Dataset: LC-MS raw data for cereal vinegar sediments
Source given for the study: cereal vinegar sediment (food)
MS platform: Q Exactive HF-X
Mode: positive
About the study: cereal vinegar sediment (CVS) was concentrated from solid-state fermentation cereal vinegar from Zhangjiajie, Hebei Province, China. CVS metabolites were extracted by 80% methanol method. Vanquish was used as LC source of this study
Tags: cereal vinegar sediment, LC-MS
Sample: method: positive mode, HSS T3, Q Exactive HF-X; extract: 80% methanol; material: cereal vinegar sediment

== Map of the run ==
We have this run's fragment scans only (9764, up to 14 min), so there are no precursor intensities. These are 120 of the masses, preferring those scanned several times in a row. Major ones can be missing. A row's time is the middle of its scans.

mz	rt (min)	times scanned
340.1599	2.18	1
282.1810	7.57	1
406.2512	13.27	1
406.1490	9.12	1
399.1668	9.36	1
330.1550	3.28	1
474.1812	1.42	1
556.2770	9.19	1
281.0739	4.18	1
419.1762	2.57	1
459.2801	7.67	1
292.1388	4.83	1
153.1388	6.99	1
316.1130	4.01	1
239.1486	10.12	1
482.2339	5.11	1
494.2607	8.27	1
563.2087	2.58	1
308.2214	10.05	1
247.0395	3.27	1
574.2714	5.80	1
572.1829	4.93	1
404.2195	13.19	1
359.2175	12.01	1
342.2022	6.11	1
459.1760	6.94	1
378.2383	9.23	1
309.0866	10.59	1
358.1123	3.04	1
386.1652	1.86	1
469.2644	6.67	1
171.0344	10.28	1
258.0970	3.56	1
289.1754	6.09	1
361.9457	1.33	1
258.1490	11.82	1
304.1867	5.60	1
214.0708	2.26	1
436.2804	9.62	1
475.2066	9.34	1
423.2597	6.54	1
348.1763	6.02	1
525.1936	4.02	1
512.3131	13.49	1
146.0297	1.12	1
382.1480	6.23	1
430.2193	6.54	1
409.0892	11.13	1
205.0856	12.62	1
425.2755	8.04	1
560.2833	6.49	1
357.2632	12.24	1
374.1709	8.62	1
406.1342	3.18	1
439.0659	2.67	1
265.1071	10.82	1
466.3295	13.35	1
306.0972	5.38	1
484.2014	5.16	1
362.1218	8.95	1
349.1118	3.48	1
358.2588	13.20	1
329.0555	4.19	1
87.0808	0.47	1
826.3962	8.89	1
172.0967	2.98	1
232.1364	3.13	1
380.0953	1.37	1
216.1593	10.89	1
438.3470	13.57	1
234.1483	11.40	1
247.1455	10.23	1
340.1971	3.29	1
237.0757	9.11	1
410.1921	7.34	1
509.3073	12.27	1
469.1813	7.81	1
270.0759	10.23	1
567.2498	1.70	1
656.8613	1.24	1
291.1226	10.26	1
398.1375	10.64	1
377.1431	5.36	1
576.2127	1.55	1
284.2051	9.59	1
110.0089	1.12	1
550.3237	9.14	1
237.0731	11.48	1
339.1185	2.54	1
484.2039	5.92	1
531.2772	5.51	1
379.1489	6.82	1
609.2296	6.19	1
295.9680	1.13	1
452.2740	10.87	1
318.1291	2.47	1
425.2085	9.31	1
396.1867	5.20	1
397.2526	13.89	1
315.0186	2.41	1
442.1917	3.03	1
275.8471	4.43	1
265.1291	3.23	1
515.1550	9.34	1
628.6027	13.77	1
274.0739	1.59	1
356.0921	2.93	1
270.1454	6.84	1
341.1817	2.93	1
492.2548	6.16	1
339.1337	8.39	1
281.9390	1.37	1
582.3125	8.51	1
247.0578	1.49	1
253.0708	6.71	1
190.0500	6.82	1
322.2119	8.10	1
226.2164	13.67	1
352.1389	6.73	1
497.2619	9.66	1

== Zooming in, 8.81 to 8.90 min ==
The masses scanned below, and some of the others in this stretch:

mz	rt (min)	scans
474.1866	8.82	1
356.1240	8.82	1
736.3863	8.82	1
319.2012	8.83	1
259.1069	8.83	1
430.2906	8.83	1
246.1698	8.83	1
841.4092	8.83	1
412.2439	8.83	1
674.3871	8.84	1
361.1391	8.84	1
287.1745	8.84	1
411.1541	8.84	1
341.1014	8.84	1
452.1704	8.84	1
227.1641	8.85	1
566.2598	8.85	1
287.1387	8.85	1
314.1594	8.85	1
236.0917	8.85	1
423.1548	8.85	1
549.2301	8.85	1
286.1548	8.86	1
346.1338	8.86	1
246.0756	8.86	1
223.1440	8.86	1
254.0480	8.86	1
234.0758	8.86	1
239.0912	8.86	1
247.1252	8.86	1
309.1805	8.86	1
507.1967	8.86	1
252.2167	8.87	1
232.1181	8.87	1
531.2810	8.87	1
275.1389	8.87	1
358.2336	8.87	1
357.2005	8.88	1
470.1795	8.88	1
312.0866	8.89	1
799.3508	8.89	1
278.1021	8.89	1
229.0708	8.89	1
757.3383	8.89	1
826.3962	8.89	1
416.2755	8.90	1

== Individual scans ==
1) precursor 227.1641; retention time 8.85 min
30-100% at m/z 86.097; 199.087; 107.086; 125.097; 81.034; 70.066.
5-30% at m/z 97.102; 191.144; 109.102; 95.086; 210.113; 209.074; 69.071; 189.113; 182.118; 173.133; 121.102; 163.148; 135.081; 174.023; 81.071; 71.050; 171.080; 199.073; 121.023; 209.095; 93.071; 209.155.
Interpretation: Neutral losses: H2O to 209.155, 2 H2O to 191.144, 3 H2O to 173.133, CH2O2 + H2O to 163.148. Small ions: 163.148 C12H19+, 125.097 C8H13O+, 121.102 C9H13+, 109.102 C8H13+, 107.086 C8H11+, 97.102 C7H13+, 95.086 C7H11+, 93.071 C7H9+, 81.071 C6H9+, 81.034 C5H5O+, 71.050 C4H7O+, 69.071 C5H9+. No formula scored well. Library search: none.

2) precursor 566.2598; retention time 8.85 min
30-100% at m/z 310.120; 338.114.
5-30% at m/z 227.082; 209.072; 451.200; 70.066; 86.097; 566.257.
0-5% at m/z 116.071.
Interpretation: C29H36N5O7+; most likely C29H35N5O7 as [M+H]+. No structure assigned. Confidence 0.98. Likely class: Carboxylic acids and derivatives.
Peak formulas, by exact mass: 70.066 = C4H8N+ | 86.097 = C5H12N+ | 209.072 = C13H9N2O+ | 227.082 = C13H11N2O2+ | 310.120 = C17H16N3O3+ | 338.114 = C18H16N3O4+ | 451.200 = C24H27N4O5+ | 566.257 = C29H36N5O7+ (precursor)
Chance of each structure for C29H35N5O7 [M+H]+: Cc1nc(C(=O)NC(CCC(=O)O)C(=O)NC(CC(C)C)C(=O)N2CCCC2C(=O)O)cc2c1[nH]c1ccccc12 (in silico), p=7% | CCC(C)C(NC(=O)C(CCC(=O)O)NC(=O)c1cc2c([nH]c3ccccc32)c(C)n1)C(=O)N1CCCC1C(=O)O (in silico), p=7% | other, p=86%

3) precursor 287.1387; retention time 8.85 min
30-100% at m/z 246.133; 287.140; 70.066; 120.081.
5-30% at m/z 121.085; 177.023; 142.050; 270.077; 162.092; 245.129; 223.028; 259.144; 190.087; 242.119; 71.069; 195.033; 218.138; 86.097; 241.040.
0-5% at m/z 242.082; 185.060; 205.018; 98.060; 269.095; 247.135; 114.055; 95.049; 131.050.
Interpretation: C16H19N2O3+; most likely C16H18N2O3 as [M+H]+. No structure assigned.

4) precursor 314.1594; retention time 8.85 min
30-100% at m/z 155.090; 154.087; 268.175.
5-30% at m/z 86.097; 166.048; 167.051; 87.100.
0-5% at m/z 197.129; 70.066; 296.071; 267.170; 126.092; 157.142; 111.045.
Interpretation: Small ions: 154.087 C8H12NO2+, 86.097 C5H12N+. Commonly read as 86.097 (leucine or isoleucine immonium), though other structures fit. No formula scored well. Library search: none.

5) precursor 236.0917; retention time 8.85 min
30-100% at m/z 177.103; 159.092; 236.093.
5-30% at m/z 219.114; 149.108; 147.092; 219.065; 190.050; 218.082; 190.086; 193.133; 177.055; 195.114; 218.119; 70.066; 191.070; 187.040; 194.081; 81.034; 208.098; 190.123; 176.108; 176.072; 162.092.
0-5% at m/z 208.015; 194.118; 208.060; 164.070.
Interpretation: Ion formula probably C12H14NO4+.

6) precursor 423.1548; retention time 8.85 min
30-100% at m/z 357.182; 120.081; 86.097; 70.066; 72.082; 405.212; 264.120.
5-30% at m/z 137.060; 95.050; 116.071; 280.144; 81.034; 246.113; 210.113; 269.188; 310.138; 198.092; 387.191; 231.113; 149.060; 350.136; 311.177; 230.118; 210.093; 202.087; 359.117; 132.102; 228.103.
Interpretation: Small ions: 132.102 C6H14NO2+, 120.081 C8H10N+, 116.071 C5H10NO2+, 95.050 C6H7O+, 86.097 C5H12N+, 81.034 C5H5O+, 72.082 C4H10N+, 70.066 C4H8N+. Commonly read as 120.081 (phenylalanine immonium), 86.097 (leucine or isoleucine immonium), 70.066 (proline immonium), though other structures fit. No formula scored well. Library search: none.

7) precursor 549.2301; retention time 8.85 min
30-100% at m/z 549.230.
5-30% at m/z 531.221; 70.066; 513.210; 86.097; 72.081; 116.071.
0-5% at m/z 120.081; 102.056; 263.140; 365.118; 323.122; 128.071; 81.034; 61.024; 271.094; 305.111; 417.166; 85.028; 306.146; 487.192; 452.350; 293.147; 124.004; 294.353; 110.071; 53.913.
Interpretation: Small ions: 128.071 C6H10NO2+, 120.081 C8H10N+, 116.071 C5H10NO2+, 110.071 C5H8N3+, 102.056 C4H8NO2+, 86.097 C5H12N+, 85.028 C4H5O2+, 81.034 C5H5O+, 72.081 C4H10N+, 70.066 C4H8N+. Commonly read as 86.097 (leucine or isoleucine immonium), 70.066 (proline immonium), though other structures fit. Candidate ion formulas, none certain: C24H33N6O9+ 0.29; C30H31F2N4O4+ 0.10. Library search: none.

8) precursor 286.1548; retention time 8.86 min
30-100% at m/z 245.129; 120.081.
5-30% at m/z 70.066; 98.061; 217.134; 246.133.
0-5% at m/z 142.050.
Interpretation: Ion formula probably C16H20N3O2+. Confidence 0.79.
Peak formulas, by exact mass: 70.066 = C4H8N+ | 98.061 = C5H8NO+ | 120.081 = C8H10N+ | 217.134 = C13H17N2O+ (C3H3NO lost) | 245.129 = C14H17N2O2+ (C2H3N lost)

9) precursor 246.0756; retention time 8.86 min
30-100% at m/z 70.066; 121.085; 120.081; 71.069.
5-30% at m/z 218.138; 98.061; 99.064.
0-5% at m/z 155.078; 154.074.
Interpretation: Small ions: 120.081 C8H10N+, 98.061 C5H8NO+, 70.066 C4H8N+. Commonly read as 120.081 (phenylalanine immonium), 70.066 (proline immonium), though other structures fit. No formula scored well. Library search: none.

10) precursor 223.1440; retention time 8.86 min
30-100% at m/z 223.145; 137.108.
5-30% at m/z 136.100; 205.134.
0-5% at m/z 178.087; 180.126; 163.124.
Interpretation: Composition C12H19N2O2+; not identified further. Confidence 1.00.
Peak formulas, by exact mass: 136.100 = C8H12N2+• | 137.108 = C8H13N2+ (C4H6O2 lost) | 178.087 = C10H12NO2+ (C2H7N lost) | 205.134 = C12H17N2O+ (H2O lost) | 223.145 = C12H19N2O2+ (precursor)

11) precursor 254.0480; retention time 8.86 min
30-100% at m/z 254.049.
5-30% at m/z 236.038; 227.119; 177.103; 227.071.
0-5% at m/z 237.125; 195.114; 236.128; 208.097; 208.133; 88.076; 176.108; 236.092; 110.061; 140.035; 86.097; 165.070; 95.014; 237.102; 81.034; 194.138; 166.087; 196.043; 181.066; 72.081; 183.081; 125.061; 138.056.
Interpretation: Neutral losses: H2O to 236.038. Small ions: 166.087 C9H12NO2+, 140.035 C6H6NO3+, 138.056 C7H8NO2+, 125.061 C7H9O2+, 110.061 C6H8NO+, 95.014 C5H3O2+, 81.034 C5H5O+. No formula scored well. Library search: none.

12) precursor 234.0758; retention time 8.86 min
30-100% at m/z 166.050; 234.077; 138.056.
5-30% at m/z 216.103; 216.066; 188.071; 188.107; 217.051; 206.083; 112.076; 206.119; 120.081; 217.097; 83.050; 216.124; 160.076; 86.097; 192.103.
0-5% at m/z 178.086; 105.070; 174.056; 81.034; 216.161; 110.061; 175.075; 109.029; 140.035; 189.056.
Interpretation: Composition C12H12NO4+; not identified further. Confidence 1.00.
Peak formulas, by exact mass: 81.034 = C5H5O+ | 83.050 = C5H7O+ | 105.070 = C8H9+ | 110.061 = C6H8NO+ | 120.081 = C8H10N+ | 138.056 = C7H8NO2+ (C5H4O2 lost) | 160.076 = C10H10NO+ (C2H2O3 lost) | 166.050 = C8H8NO3+ (C4H4O lost) | 174.056 = C10H8NO2+ (C2H4O2 lost) | 178.086 = C10H12NO2+ (C2O2 lost) | 188.071 = C11H10NO2+ (CH2O2 lost) | 206.083 = C11H12NO3+ (CO lost) | 216.066 = C12H10NO3+ (H2O lost) | 217.051 = C12H9O4+ (NH3 lost) | 234.077 = C12H12NO4+ (precursor)

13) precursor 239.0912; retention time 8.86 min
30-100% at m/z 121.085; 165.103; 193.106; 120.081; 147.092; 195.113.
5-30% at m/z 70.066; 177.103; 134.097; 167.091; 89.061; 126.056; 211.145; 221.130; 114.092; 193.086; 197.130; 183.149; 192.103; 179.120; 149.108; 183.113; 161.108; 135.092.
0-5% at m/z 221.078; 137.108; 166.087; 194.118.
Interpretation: Small ions: 165.103 C9H13N2O+, 147.092 C9H11N2+, 135.092 C8H11N2+, 134.097 C9H12N+, 120.081 C8H10N+, 89.061 C4H9O2+, 70.066 C4H8N+. Commonly read as 120.081 (phenylalanine immonium), 70.066 (proline immonium), though other structures fit. No formula scored well. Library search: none.

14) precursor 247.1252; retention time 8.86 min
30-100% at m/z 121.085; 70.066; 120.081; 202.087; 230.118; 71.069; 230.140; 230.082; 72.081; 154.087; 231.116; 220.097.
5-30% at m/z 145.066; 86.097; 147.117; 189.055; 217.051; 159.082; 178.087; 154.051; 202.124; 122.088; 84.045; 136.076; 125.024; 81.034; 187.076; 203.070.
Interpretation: Small ions: 147.117 C11H15+, 120.081 C8H10N+, 86.097 C5H12N+, 72.081 C4H10N+, 70.066 C4H8N+. Commonly read as 120.081 (phenylalanine immonium), 86.097 (leucine or isoleucine immonium), 70.066 (proline immonium), though other structures fit. No formula scored well. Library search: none.

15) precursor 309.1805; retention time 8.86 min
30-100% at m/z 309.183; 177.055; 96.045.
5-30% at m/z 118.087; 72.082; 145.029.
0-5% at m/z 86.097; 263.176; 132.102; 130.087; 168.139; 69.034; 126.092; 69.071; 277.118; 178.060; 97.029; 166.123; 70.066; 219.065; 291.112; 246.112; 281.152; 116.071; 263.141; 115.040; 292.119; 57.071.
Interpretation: Composition C16H25N2O4+; not identified further. Confidence 0.96.
Peak formulas, by exact mass: 69.034 = C4H5O+ | 69.071 = C5H9+ | 70.066 = C4H8N+ | 72.082 = C4H10N+ | 86.097 = C5H12N+ | 96.045 = C5H6NO+ | 97.029 = C5H5O2+ | 118.087 = C5H12NO2+ | 126.092 = C7H12NO+ | 130.087 = C6H12NO2+ | 132.102 = C6H14NO2+ | 145.029 = C9H5O2+ | 166.123 = C10H16NO+ | 168.139 = C10H18NO+ | 177.055 = C10H9O3+ | 263.176 = C15H23N2O2+ (CH2O2 lost) | 309.183 = C16H25N2O4+ (precursor)

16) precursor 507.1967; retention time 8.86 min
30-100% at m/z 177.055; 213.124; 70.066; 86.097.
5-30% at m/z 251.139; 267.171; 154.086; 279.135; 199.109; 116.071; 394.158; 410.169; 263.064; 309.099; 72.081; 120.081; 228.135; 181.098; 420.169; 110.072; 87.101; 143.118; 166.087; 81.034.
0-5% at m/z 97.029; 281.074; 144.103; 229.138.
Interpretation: Ion formula probably C24H31N2O10+. Confidence 0.52.
Peak formulas, by exact mass: 70.066 = C4H8N+ | 72.081 = C4H10N+ | 81.034 = C5H5O+ | 86.097 = C5H12N+ | 97.029 = C5H5O2+ | 116.071 = C5H10NO2+ | 120.081 = C8H10N+ | 143.118 = C7H15N2O+ | 144.103 = C7H14NO2+ | 154.086 = C8H12NO2+ | 166.087 = C9H12NO2+ | 177.055 = C10H9O3+ | 181.098 = C9H13N2O2+ | 199.109 = C9H15N2O3+ | 213.124 = C10H17N2O3+ | 251.139 = C13H19N2O3+ | 263.064 = C9H13NO8+• | 267.171 = C14H23N2O3+ | 279.135 = C14H19N2O4+ | 309.099 = C15H17O7+ | 410.169 = C19H26N2O8+•

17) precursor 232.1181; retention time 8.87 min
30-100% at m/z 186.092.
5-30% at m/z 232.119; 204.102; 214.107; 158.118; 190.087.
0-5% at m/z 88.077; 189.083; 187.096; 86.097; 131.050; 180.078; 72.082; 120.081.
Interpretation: Ion formula probably C10H18NO5+. The call may need more than this one scan. Much of the strong signal is not assigned to this ion.

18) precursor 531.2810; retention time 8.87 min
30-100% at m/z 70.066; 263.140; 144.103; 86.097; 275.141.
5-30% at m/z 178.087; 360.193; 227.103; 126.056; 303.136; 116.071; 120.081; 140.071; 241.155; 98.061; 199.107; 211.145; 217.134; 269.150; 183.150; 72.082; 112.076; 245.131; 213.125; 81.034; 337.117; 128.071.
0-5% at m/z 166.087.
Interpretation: C27H39N4O7+; most likely C27H38N4O7 as [M+H]+. No structure assigned. Confidence 0.99.
Peak formulas, by exact mass: 70.066 = C4H8N+ | 72.082 = C4H10N+ | 81.034 = C5H5O+ | 86.097 = C5H12N+ | 98.061 = C5H8NO+ | 112.076 = C6H10NO+ | 116.071 = C5H10NO2+ | 120.081 = C8H10N+ | 126.056 = C6H8NO2+ | 128.071 = C6H10NO2+ | 140.071 = C7H10NO2+ | 144.103 = C7H14NO2+ | 166.087 = C9H12NO2+ | 178.087 = C10H12NO2+ | 183.150 = C10H19N2O+ | 211.145 = C11H19N2O2+ | 213.125 = C10H17N2O3+ | 217.134 = C13H17N2O+ | 227.103 = C10H15N2O4+ | 263.140 = C14H19N2O3+ | 269.150 = C13H21N2O4+ | 275.141 = C15H19N2O3+ | 303.136 = C16H19N2O4+ | 360.193 = C19H26N3O4+

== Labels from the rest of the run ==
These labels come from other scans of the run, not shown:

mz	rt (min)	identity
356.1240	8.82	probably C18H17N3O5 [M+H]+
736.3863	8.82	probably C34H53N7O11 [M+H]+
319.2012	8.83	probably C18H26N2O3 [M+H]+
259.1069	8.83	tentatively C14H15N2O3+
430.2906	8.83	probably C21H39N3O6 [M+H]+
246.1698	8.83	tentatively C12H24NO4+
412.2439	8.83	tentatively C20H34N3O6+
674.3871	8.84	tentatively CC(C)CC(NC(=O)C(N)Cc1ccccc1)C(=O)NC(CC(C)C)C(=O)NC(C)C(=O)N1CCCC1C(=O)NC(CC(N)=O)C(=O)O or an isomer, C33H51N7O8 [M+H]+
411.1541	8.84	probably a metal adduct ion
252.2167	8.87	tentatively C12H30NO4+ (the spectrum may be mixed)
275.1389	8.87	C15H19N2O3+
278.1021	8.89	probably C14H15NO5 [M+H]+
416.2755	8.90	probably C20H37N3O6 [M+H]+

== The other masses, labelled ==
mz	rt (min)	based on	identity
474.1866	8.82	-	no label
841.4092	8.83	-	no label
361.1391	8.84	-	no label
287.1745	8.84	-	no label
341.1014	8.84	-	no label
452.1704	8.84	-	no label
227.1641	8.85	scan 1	no label
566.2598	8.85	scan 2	probably C29H35N5O7 [M+H]+
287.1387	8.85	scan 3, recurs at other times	probably C16H18N2O3 [M+H]+ (perhaps background, or a peak's tail)
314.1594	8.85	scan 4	no label
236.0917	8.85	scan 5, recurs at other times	tentatively C12H14NO4+ (perhaps background, or a peak's tail)
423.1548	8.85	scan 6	no label
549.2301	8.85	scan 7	no label
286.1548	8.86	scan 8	tentatively C16H20N3O2+
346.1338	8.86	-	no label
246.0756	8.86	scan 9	no label
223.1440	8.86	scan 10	C12H19N2O2+
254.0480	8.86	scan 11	no label
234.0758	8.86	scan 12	C12H12NO4+
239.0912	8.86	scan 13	no label
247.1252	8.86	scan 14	no label
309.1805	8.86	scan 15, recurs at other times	C16H25N2O4+ (perhaps background, or a peak's tail)
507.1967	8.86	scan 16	tentatively C24H31N2O10+
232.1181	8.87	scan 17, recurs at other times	tentatively C10H18NO5+ (the spectrum may be mixed) (perhaps background, or a peak's tail)
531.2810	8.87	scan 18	probably C27H38N4O7 [M+H]+
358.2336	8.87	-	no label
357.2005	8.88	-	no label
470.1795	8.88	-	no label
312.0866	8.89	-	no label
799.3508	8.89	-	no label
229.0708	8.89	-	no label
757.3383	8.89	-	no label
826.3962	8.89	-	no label